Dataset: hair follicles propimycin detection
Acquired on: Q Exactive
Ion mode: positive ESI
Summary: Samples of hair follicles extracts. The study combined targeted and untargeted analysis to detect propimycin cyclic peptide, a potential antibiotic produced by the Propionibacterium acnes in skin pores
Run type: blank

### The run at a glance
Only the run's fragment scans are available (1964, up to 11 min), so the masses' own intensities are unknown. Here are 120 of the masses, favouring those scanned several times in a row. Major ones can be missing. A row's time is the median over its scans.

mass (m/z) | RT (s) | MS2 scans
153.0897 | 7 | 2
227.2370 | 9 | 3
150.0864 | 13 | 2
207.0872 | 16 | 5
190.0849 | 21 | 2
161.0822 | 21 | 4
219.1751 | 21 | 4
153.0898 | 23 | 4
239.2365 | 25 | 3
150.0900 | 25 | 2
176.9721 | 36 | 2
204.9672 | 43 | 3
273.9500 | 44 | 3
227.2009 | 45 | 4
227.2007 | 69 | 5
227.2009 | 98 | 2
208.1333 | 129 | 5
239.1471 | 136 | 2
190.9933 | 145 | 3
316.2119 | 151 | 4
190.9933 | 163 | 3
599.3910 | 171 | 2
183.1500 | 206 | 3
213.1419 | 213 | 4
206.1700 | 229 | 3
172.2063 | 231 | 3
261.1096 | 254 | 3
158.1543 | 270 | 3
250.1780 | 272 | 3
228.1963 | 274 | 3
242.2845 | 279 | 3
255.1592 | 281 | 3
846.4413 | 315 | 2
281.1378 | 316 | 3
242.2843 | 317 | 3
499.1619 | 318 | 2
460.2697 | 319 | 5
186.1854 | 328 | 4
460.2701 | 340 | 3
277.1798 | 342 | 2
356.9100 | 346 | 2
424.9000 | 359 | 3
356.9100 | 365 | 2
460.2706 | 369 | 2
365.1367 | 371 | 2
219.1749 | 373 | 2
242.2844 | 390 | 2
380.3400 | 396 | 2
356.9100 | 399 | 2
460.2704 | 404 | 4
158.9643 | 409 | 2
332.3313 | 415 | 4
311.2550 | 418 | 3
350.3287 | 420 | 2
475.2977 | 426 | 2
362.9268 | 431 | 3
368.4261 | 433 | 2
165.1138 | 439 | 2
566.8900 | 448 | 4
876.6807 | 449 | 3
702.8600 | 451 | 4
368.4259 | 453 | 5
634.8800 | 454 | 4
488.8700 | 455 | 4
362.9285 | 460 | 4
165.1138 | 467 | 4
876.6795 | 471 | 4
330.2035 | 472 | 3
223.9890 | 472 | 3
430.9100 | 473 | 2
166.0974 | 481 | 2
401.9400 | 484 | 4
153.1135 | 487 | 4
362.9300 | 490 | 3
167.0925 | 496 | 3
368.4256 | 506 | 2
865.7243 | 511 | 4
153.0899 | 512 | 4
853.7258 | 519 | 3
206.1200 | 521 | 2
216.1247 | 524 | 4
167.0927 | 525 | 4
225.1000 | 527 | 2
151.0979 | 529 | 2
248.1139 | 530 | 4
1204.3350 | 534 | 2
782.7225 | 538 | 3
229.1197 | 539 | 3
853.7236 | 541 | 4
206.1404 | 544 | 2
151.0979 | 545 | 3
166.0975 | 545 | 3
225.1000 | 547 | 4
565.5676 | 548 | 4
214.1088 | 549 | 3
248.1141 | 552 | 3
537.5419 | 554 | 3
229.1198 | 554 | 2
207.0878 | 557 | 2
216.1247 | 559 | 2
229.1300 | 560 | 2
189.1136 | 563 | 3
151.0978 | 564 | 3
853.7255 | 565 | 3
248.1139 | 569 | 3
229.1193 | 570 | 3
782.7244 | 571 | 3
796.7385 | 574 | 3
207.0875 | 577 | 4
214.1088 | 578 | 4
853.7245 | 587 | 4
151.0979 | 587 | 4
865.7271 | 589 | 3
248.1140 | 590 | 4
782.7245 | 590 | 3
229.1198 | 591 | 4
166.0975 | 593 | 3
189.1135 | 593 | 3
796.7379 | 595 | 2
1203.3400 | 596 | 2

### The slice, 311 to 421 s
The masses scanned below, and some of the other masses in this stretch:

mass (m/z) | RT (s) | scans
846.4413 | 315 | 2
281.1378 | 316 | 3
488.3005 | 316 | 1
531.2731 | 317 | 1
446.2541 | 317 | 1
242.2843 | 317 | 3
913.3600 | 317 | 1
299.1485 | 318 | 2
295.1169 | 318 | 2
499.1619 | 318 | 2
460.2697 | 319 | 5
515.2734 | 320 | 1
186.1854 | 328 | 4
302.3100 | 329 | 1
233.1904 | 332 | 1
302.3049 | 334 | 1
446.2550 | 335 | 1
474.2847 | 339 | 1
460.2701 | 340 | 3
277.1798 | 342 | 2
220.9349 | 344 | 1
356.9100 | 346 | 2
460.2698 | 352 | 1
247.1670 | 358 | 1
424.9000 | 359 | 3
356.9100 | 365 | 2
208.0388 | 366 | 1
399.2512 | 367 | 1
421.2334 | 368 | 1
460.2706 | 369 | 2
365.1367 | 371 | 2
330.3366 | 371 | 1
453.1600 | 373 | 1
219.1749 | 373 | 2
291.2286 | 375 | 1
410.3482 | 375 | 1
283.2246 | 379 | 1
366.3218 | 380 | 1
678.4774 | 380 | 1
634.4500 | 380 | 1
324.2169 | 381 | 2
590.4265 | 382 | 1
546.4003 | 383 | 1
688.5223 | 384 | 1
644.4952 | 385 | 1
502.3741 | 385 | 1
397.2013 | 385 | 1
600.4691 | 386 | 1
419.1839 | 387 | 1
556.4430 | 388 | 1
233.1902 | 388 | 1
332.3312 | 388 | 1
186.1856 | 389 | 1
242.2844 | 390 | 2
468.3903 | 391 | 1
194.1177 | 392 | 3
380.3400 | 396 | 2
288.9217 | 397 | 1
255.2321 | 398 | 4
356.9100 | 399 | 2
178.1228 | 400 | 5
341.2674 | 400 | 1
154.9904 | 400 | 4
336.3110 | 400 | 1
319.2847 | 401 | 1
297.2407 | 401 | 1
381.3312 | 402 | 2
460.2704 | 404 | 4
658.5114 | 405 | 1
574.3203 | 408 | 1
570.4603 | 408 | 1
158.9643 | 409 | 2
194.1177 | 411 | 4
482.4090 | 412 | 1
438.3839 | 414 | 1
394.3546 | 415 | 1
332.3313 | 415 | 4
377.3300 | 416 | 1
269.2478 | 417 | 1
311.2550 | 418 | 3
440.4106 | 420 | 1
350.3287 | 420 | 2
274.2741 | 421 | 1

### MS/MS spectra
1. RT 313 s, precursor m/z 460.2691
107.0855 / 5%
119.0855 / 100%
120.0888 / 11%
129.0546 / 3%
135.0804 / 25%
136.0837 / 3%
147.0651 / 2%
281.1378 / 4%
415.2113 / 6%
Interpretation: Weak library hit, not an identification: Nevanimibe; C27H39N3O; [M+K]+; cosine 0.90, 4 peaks.

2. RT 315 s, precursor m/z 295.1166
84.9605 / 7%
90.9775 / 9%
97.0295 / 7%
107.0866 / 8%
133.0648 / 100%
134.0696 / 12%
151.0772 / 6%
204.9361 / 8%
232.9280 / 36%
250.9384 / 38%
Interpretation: Ion formula probably C15H19O6+. A better scan would help confirm this. (p = 0.61).
Annotated peaks: 97.0295 C5H5O2+ | 107.0866 C8H11+ | 133.0648 C9H9O+ | 151.0772 C9H11O2+

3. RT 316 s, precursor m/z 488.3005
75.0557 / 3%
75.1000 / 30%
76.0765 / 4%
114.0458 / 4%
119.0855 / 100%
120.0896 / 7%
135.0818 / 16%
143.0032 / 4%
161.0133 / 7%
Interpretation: Ion formula C28H42NO6+; adduct and structure open. (p = 0.96).
Annotated peaks: 76.0765 C3H10NO+ | 119.0855 C9H11+ | 135.0818 C9H11O+

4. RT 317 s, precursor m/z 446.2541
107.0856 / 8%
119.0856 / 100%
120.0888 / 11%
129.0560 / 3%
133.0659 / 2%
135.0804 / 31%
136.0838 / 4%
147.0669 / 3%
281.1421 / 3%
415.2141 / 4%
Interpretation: Ion C25H36NO6+, likely [M+NH4]+ of C25H32O6; structure open. (p = 0.90).
Chance of each structure for C25H32O6 [M+NH4]+: Cc1ccc(C2OC(C(O)CO)C3OC(c4ccc(C)c(C)c4)OC(C)C3O2)cc1C, p=0.13 | Cc1ccc(C2OC3COC(c4ccc(C(C)C)cc4)OC3C(C(O)CO)O2)cc1C, p=0.09 | Cc1ccc(C2OCC3OC(c4ccc(C(C)C)cc4)OC(C(O)CO)C3O2)cc1C, p=0.05 | something else, p=0.73
Annotated peaks: 107.0856 C8H11+ | 119.0856 C9H11+ | 135.0804 C9H11O+ | 415.2141 C24H31O6+ (loss of CH5N)

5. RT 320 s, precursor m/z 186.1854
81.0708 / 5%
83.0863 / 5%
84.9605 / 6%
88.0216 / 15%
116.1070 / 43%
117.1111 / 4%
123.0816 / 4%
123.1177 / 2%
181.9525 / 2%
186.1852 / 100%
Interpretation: Ion C11H24NO+, likely [M+H]+ of C11H23NO; structure open. (p = 0.96).
Chance of each structure for C11H23NO [M+H]+: N-pentylhexanamide, CCCCCNC(=O)CCCCC, p=0.11 | N-[(2S)-2-methylbutyl]hexanamide, CCCCCC(=O)NCC(C)CC, p=0.10 | CCC(C)CNC(=O)C(C)C(C)C (in silico), p=0.08 | 3-methyl-N-(2-methylbutyl)pentanamide, CCC(C)CNC(=O)CC(C)CC, p=0.07 | something else, p=0.64
Annotated peaks: 81.0708 C6H9+ | 83.0863 C6H11+ | 116.1070 C6H14NO+ (loss of C5H10) | 123.1177 C9H15+ | 186.1852 precursor

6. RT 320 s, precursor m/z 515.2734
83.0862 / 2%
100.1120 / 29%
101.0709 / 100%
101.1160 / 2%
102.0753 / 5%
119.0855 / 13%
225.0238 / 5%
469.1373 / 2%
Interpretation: Small ions: 101.0709 C4H9N2O+, 100.1120 C6H14N+.

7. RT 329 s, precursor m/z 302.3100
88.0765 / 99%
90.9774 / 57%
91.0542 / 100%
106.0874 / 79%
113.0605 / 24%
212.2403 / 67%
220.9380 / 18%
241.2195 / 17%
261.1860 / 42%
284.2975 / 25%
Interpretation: Precursor loses H2O to 284.2975. Small ions: 106.0874 C4H12NO2+, 88.0765 C4H10NO+.

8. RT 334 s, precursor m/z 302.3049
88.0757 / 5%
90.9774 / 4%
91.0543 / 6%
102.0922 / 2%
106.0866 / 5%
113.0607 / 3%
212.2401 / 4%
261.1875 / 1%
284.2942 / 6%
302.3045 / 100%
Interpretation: Ion formula C18H40NO2+; adduct and structure open.

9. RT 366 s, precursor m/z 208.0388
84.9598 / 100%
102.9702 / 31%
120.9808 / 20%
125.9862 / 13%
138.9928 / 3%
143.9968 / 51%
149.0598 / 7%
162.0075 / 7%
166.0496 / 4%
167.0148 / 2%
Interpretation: Likely calcium adduct ion: CaC7H10N3O2+. (p = 0.80)

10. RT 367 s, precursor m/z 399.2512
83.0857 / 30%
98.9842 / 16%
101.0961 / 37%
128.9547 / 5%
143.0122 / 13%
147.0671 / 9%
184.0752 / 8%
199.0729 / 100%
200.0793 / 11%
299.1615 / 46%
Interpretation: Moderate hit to Tri(butoxyethyl)phosphate, CCCCOCCOP(=O)(OCCOCCCC)OCCOCCCC; C18H39O7P as [M+H]+. The formula is firmer than the structure. (Organic phosphoric acids and derivatives).
Annotated peaks: 83.0857 C6H11+ | 98.9842 H4O4P+ | 101.0961 C6H13O+ | 199.0729 C6H16O5P+ | 299.1615 C12H28O6P+

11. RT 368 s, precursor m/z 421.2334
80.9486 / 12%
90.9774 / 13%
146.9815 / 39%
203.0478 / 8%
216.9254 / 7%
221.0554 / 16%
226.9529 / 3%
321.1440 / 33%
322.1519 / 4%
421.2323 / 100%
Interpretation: Appears at about the same time as scan 10, and the two masses fit one molecule, C18H39O7P, as [M+H]+ there and [M+Na]+ here. The ion is then C18H39NaO7P+.
Chance of each structure for C18H39O7P [M+Na]+: Tri(butoxyethyl)phosphate, CCCCOCCOP(=O)(OCCOCCCC)OCCOCCCC, p=0.17 | something else, p=0.83
Annotated peaks: 146.9815 C2H5NaO4P+ | 321.1440 C12H27NaO6P+ | 421.2323 precursor

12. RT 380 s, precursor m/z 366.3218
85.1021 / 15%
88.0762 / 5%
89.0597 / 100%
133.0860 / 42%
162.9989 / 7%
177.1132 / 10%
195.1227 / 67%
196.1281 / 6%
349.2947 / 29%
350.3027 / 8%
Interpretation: Ion C19H44NO5+, likely [M+NH4]+ of C19H40O5; structure open. (p = 0.99). Class: Organooxygen compounds.
Chance of each structure for C19H40O5 [M+NH4]+: 2-[2-[2-(2-undecoxyethoxy)ethoxy]ethoxy]ethanol, CCCCCCCCCCCOCCOCCOCCOCCO, p=0.49 | something else, p=0.51
Annotated peaks: 85.1021 C6H13+ | 195.1227 C8H19O5+ | 349.2947 C19H41O5+ (loss of NH3)

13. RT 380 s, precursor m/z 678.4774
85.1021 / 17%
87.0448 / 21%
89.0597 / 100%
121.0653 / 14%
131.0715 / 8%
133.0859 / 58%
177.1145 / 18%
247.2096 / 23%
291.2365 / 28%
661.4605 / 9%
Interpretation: Tentatively CCCCCCCCCc1ccc(OCCOCCOCCOCCOCCOCCOCCOCCOCCOCCO)cc1 or a related isomer (C35H64O11, [M+NH4]+). (p = 0.52).
Chance of each structure for C35H64O11 [M+NH4]+: CCCCCCCCCc1ccc(OCCOCCOCCOCCOCCOCCOCCOCCOCCOCCO)cc1, p=0.17 | CCCCCCC(C)(C)c1ccc(OCCOCCOCCOCCOCCOCCOCCOCCOCCOCCO)cc1, p=0.14 | CC(C)CC(C)CC(C)c1ccc(OCCOCCOCCOCCOCCOCCOCCOCCOCCOCCO)cc1, p=0.06 | something else, p=0.63
Annotated peaks: 85.1021 C6H13+ | 87.0448 C4H7O2+ | 89.0597 C4H9O2+ | 121.0653 C8H9O+ | 131.0715 C6H11O3+ | 133.0859 C6H13O3+

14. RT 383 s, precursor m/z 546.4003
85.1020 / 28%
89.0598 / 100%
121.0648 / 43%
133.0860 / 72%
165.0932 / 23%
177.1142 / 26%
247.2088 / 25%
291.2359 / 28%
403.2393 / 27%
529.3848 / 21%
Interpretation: Ion formula C29H56NO8+; adduct and structure open. (p = 1.00). Class: Benzene and substituted derivatives.
Annotated peaks: 85.1020 C6H13+ | 121.0648 C8H9O+

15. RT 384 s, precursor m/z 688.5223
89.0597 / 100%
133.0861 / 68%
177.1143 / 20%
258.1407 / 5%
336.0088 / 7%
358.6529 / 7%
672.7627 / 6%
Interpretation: Ion formula C34H74NO12+; adduct and structure open. (p = 0.98). Class: Organooxygen compounds.
Annotated peaks: 89.0597 C4H9O2+ | 133.0861 C6H13O3+

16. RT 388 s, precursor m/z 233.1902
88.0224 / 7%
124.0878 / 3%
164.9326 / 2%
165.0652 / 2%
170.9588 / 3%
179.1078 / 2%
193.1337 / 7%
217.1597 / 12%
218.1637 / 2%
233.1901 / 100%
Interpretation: Ion C16H25O+, likely [M+H]+ of C16H24O; structure open.

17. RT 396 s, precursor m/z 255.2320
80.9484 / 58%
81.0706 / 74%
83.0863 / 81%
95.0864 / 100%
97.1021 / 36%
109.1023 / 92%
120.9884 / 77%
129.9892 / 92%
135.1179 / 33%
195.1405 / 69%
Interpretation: Ion formula C16H31O2+; adduct and structure open. (p = 1.00).
Annotated peaks: 81.0706 C6H9+ | 83.0863 C6H11+ | 95.0864 C7H11+ | 97.1021 C7H13+ | 109.1023 C8H13+ | 135.1179 C10H15+

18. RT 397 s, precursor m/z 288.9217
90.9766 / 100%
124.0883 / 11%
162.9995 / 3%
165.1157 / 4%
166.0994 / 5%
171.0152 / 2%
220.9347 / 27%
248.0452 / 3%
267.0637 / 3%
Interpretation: Reads as inorganic or metal-containing ion. (p = 0.80)

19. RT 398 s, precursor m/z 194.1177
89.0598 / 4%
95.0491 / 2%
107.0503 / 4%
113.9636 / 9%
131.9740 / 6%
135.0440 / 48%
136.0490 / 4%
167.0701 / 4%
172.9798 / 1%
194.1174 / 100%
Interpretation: Ion formula C11H16NO2+; adduct and structure open. (p = 0.99).
Annotated peaks: 95.0491 C6H7O+ (loss of C5H9NO) | 107.0503 C7H7O+ (loss of C4H9NO) | 135.0440 C8H7O2+ (loss of C3H9N) | 194.1174 precursor

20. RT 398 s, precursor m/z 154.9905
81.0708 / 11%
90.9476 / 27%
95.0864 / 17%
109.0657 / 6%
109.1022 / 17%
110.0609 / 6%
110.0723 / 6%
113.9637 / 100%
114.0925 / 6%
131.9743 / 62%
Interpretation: Likely iron adduct ion: FeC4H7N2O+. (p = 0.92)

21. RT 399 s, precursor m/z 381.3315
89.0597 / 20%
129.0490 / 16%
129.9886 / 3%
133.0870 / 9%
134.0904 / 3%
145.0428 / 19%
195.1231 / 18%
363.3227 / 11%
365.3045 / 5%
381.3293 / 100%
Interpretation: Precursor loses H2O to 363.3227. Small ions: 89.0597 C4H9O2+. Possible markers: 89.0597 (polyethylene glycol unit).

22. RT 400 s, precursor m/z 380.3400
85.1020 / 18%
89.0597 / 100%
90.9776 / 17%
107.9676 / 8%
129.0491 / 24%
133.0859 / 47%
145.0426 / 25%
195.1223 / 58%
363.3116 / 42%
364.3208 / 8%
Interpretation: Tentatively 3,6,9,12-Tetraoxatetracosan-1-ol, CCCCCCCCCCCCOCCOCCOCCOCCO or a related isomer (C20H42O5, [M+NH4]+). (p = 0.69). Class: Organooxygen compounds.
Annotated peaks: 85.1020 C6H13+ | 195.1223 C8H19O5+ | 363.3116 C20H43O5+ (loss of NH3)

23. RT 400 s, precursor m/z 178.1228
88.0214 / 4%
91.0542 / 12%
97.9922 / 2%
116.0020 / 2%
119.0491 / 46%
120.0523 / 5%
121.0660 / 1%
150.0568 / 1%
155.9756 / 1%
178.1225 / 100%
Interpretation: Ion formula C11H16NO+; adduct and structure open. (p = 1.00).
Annotated peaks: 91.0542 C7H7+ (loss of C4H9NO) | 119.0491 C8H7O+ (loss of C3H9N) | 178.1225 precursor

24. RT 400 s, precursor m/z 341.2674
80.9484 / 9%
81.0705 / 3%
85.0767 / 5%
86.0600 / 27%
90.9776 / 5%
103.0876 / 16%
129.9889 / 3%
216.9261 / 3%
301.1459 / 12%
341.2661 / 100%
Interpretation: Ion formula C18H38NaO4+; adduct and structure open. Another ion of the same compound would help confirm this.

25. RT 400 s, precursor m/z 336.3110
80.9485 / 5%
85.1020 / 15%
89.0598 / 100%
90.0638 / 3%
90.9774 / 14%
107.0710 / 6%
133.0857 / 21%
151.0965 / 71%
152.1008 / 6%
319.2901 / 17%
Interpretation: [M+NH4]+ of C18H38O4: Triethylene Glycol Monododecyl Ether, CCCCCCCCCCCCOCCOCCOCCO, or an isomer much like it. (p = 0.93). Class: Organooxygen compounds.
Chance of each structure for C18H38O4 [M+NH4]+: Triethylene Glycol Monododecyl Ether, CCCCCCCCCCCCOCCOCCOCCO, p=0.36 | 2-[2-[2-(10-methylundecoxy)ethoxy]ethoxy]ethanol, CC(C)CCCCCCCCCOCCOCCOCCO, p=0.06 | 2-[2-[2-(3-methylundecoxy)ethoxy]ethoxy]ethanol, CCCCCCCCC(C)CCOCCOCCOCCO, p=0.05 | 2-[2-[2-(9-methylundecoxy)ethoxy]ethoxy]ethanol, CCC(C)CCCCCCCCOCCOCCOCCO, p=0.04 | 2-[2-[2-(5-methylundecoxy)ethoxy]ethoxy]ethanol, CCCCCCC(C)CCCCOCCOCCOCCO, p=0.03 | something else, p=0.46
Annotated peaks: 85.1020 C6H13+ | 107.0710 C4H11O3+ | 151.0965 C6H15O4+

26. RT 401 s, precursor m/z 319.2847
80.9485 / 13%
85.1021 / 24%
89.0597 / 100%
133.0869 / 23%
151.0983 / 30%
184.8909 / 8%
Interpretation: Appears at about the same time as scan 25, and together they fit one molecule, C18H38O4, as [M+NH4]+ there and [M+H]+ here. Tentatively Triethylene Glycol Monododecyl Ether, CCCCCCCCCCCCOCCOCCOCCO or a related isomer (C18H38O4, [M+H]+). (p = 0.66). Class: Organooxygen compounds.
Annotated peaks: 85.1021 C6H13+ | 151.0983 C6H15O4+

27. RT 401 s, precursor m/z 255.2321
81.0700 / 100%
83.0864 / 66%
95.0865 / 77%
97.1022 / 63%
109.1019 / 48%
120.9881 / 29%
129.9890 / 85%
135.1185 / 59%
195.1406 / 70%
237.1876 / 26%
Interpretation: Ion formula C16H31O2+; adduct and structure open. (p = 1.00).
Annotated peaks: 81.0700 C6H9+ | 83.0864 C6H11+ | 95.0865 C7H11+ | 97.1022 C7H13+ | 109.1019 C8H13+ | 135.1185 C10H15+

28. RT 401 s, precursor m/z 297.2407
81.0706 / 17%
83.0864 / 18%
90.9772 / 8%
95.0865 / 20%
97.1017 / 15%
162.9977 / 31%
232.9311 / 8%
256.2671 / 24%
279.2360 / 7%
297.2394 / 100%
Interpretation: Ion formula C18H33O3+; adduct and structure open. A better scan would help confirm this. (p = 0.91).
Annotated peaks: 81.0706 C6H9+ | 83.0864 C6H11+ | 95.0865 C7H11+ | 97.1017 C7H13+ | 297.2394 precursor

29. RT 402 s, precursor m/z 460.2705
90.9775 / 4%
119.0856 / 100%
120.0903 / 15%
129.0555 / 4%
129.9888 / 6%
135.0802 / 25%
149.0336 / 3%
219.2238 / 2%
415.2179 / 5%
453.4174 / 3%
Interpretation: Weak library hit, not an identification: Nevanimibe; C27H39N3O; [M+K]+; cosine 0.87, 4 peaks.

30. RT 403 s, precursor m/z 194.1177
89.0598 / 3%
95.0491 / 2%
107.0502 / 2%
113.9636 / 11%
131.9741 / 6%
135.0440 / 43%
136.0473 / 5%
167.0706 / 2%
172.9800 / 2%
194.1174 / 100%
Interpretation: Ion formula C11H16NO2+; adduct and structure open. (p = 0.99).
Annotated peaks: 95.0491 C6H7O+ (loss of C5H9NO) | 135.0440 C8H7O2+ (loss of C3H9N) | 194.1174 precursor

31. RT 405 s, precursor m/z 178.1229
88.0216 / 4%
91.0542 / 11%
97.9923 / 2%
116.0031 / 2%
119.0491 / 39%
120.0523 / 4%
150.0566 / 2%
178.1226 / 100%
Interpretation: Ion formula C11H16NO+; adduct and structure open. (p = 1.00).
Annotated peaks: 91.0542 C7H7+ (loss of C4H9NO) | 119.0491 C8H7O+ (loss of C3H9N) | 178.1226 precursor

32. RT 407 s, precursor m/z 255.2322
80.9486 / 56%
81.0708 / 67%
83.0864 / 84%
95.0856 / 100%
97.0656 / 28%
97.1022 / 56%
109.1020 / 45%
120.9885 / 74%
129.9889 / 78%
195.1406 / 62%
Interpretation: Ion formula C16H31O2+; adduct and structure open. (p = 1.00).
Annotated peaks: 81.0708 C6H9+ | 83.0864 C6H11+ | 95.0856 C7H11+ | 97.0656 C6H9O+ | 97.1022 C7H13+ | 109.1020 C8H13+

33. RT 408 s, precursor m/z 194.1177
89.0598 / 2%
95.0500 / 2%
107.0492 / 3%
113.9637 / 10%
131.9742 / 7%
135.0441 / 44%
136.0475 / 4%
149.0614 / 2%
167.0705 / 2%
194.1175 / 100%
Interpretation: Ion formula C11H16NO2+; adduct and structure open. (p = 0.99).
Annotated peaks: 107.0492 C7H7O+ (loss of C4H9NO) | 135.0441 C8H7O2+ (loss of C3H9N) | 149.0614 C9H9O2+ (loss of C2H7N) | 194.1175 precursor

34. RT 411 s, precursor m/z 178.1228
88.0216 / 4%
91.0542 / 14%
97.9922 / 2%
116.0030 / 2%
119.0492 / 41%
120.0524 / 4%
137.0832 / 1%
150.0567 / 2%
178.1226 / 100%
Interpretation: Ion formula C11H16NO+; adduct and structure open. (p = 1.00).
Annotated peaks: 91.0542 C7H7+ (loss of C4H9NO) | 119.0492 C8H7O+ (loss of C3H9N) | 178.1226 precursor

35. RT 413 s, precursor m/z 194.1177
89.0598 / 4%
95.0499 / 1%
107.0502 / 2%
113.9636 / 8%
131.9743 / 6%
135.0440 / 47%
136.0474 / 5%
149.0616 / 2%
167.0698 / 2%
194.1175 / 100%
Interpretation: Ion formula C11H16NO2+; adduct and structure open. (p = 0.99).
Annotated peaks: 107.0502 C7H7O+ (loss of C4H9NO) | 135.0440 C8H7O2+ (loss of C3H9N) | 194.1175 precursor

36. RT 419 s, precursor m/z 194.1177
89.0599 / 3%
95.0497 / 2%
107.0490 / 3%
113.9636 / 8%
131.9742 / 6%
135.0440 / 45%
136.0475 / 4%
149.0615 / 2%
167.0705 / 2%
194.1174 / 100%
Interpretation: Ion formula C11H16NO2+; adduct and structure open. (p = 0.99).
Annotated peaks: 107.0490 C7H7O+ (loss of C4H9NO) | 135.0440 C8H7O2+ (loss of C3H9N) | 194.1174 precursor

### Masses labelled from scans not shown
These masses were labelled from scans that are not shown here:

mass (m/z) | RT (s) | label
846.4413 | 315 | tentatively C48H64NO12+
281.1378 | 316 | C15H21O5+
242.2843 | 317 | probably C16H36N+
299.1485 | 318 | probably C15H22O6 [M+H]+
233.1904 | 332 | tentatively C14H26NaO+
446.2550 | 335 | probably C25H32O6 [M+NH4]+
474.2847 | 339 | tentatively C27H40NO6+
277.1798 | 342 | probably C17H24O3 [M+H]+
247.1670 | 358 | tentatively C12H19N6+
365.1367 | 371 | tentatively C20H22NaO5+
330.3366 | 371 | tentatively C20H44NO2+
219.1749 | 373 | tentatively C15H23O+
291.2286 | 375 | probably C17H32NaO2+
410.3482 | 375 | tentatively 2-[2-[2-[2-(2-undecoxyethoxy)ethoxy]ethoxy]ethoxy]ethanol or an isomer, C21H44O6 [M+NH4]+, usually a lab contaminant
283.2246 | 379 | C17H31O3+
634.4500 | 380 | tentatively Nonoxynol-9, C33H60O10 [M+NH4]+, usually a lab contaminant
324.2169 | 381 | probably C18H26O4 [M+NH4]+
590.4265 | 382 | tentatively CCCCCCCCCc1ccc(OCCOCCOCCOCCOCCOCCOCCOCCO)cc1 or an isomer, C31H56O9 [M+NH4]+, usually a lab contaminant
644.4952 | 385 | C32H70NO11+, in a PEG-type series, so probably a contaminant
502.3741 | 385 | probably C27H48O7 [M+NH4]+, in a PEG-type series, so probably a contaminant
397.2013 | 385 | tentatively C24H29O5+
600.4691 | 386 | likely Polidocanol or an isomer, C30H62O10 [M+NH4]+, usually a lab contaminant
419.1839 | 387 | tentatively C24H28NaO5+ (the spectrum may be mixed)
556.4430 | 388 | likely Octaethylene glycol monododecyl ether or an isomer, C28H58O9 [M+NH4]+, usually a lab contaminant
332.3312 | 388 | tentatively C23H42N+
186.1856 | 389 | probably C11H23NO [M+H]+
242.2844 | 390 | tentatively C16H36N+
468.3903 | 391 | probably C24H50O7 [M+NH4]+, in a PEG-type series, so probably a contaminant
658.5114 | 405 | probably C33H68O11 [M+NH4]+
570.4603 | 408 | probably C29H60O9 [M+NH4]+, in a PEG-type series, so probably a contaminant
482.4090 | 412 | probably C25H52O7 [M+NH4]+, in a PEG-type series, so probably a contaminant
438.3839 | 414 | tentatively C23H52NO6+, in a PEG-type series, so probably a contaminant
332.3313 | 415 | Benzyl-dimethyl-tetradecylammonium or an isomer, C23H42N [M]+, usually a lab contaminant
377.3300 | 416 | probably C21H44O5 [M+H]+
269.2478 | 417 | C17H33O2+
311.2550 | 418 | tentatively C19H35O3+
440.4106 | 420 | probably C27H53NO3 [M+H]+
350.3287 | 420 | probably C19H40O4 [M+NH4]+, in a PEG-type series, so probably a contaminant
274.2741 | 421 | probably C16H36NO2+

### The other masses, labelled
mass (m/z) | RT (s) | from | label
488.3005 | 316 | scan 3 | C28H42NO6+
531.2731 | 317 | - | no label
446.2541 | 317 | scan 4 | probably C25H32O6 [M+NH4]+
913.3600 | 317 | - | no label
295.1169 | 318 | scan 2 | tentatively C15H19O6+
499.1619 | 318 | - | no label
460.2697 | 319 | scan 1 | no label
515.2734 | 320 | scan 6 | no label
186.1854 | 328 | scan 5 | probably C11H23NO [M+H]+
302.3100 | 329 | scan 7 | no label
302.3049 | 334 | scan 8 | probably C18H40NO2+
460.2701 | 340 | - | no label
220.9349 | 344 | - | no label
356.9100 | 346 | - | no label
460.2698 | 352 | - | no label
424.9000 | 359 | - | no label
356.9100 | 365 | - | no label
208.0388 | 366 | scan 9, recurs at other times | probably a calcium adduct ion (perhaps background, or a peak's tail)
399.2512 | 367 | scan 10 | tentatively Tri(butoxyethyl)phosphate or an isomer, C18H39O7P [M+H]+, usually a lab contaminant
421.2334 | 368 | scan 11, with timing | probably [M+Na]+ of the molecule that gives 399.2512 (tentatively Tri(butoxyethyl)phosphate or an isomer), usually a lab contaminant
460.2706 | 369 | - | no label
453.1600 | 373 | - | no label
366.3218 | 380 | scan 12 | probably C19H40O5 [M+NH4]+
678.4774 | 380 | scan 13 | tentatively CCCCCCCCCc1ccc(OCCOCCOCCOCCOCCOCCOCCOCCOCCOCCO)cc1 or an isomer, C35H64O11 [M+NH4]+, usually a lab contaminant
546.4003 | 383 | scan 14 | C29H56NO8+, in a PEG-type series, so probably a contaminant
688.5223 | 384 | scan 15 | C34H74NO12+, in a PEG-type series, so probably a contaminant
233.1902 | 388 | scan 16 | probably C16H24O [M+H]+
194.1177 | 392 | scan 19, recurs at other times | C11H16NO2+ (perhaps background, or a peak's tail)
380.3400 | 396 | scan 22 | tentatively 3,6,9,12-Tetraoxatetracosan-1-ol or an isomer, C20H42O5 [M+NH4]+, usually a lab contaminant
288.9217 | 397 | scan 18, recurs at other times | probably an inorganic or metal-containing ion (perhaps background, or a peak's tail)
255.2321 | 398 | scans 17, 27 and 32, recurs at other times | C16H31O2+ (perhaps background, or a peak's tail)
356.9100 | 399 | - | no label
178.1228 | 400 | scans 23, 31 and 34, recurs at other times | C11H16NO+ (perhaps background, or a peak's tail)
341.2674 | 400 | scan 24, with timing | probably [M+Na]+ of the molecule that gives 336.3110 (Triethylene Glycol Monododecyl Ether or an isomer), usually a lab contaminant
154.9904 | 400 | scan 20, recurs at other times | probably an iron adduct ion (perhaps background, or a peak's tail)
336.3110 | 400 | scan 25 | Triethylene Glycol Monododecyl Ether or an isomer, C18H38O4 [M+NH4]+, usually a lab contaminant
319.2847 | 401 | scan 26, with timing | probably [M+H]+ of the molecule that gives 336.3110 (Triethylene Glycol Monododecyl Ether or an isomer), usually a lab contaminant
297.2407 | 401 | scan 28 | probably C18H33O3+
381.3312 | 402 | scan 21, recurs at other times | no label (perhaps background, or a peak's tail)
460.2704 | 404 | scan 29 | no label
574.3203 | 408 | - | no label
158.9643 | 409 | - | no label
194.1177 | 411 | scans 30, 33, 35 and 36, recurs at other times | C11H16NO2+ (perhaps background, or a peak's tail)
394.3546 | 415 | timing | probably [M+NH4]+ of the molecule that gives 377.3300 (C21H44O5)

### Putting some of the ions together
- At 367 s, 2 masses probably come from one molecule, tentatively Tri(butoxyethyl)phosphate or an isomer (C18H39O7P), usually a lab contaminant: 399.2512 [M+H]+ and 421.2334 [M+Na]+.
- At 400 s, 3 masses probably come from one molecule, Triethylene Glycol Monododecyl Ether or an isomer (C18H38O4), usually a lab contaminant: 336.3110 [M+NH4]+, 319.2847 [M+H]+ and 341.2674 [M+Na]+.
- At 416 s, 2 masses probably come from one molecule, C21H44O5: 377.3300 [M+H]+ and 394.3546 [M+NH4]+.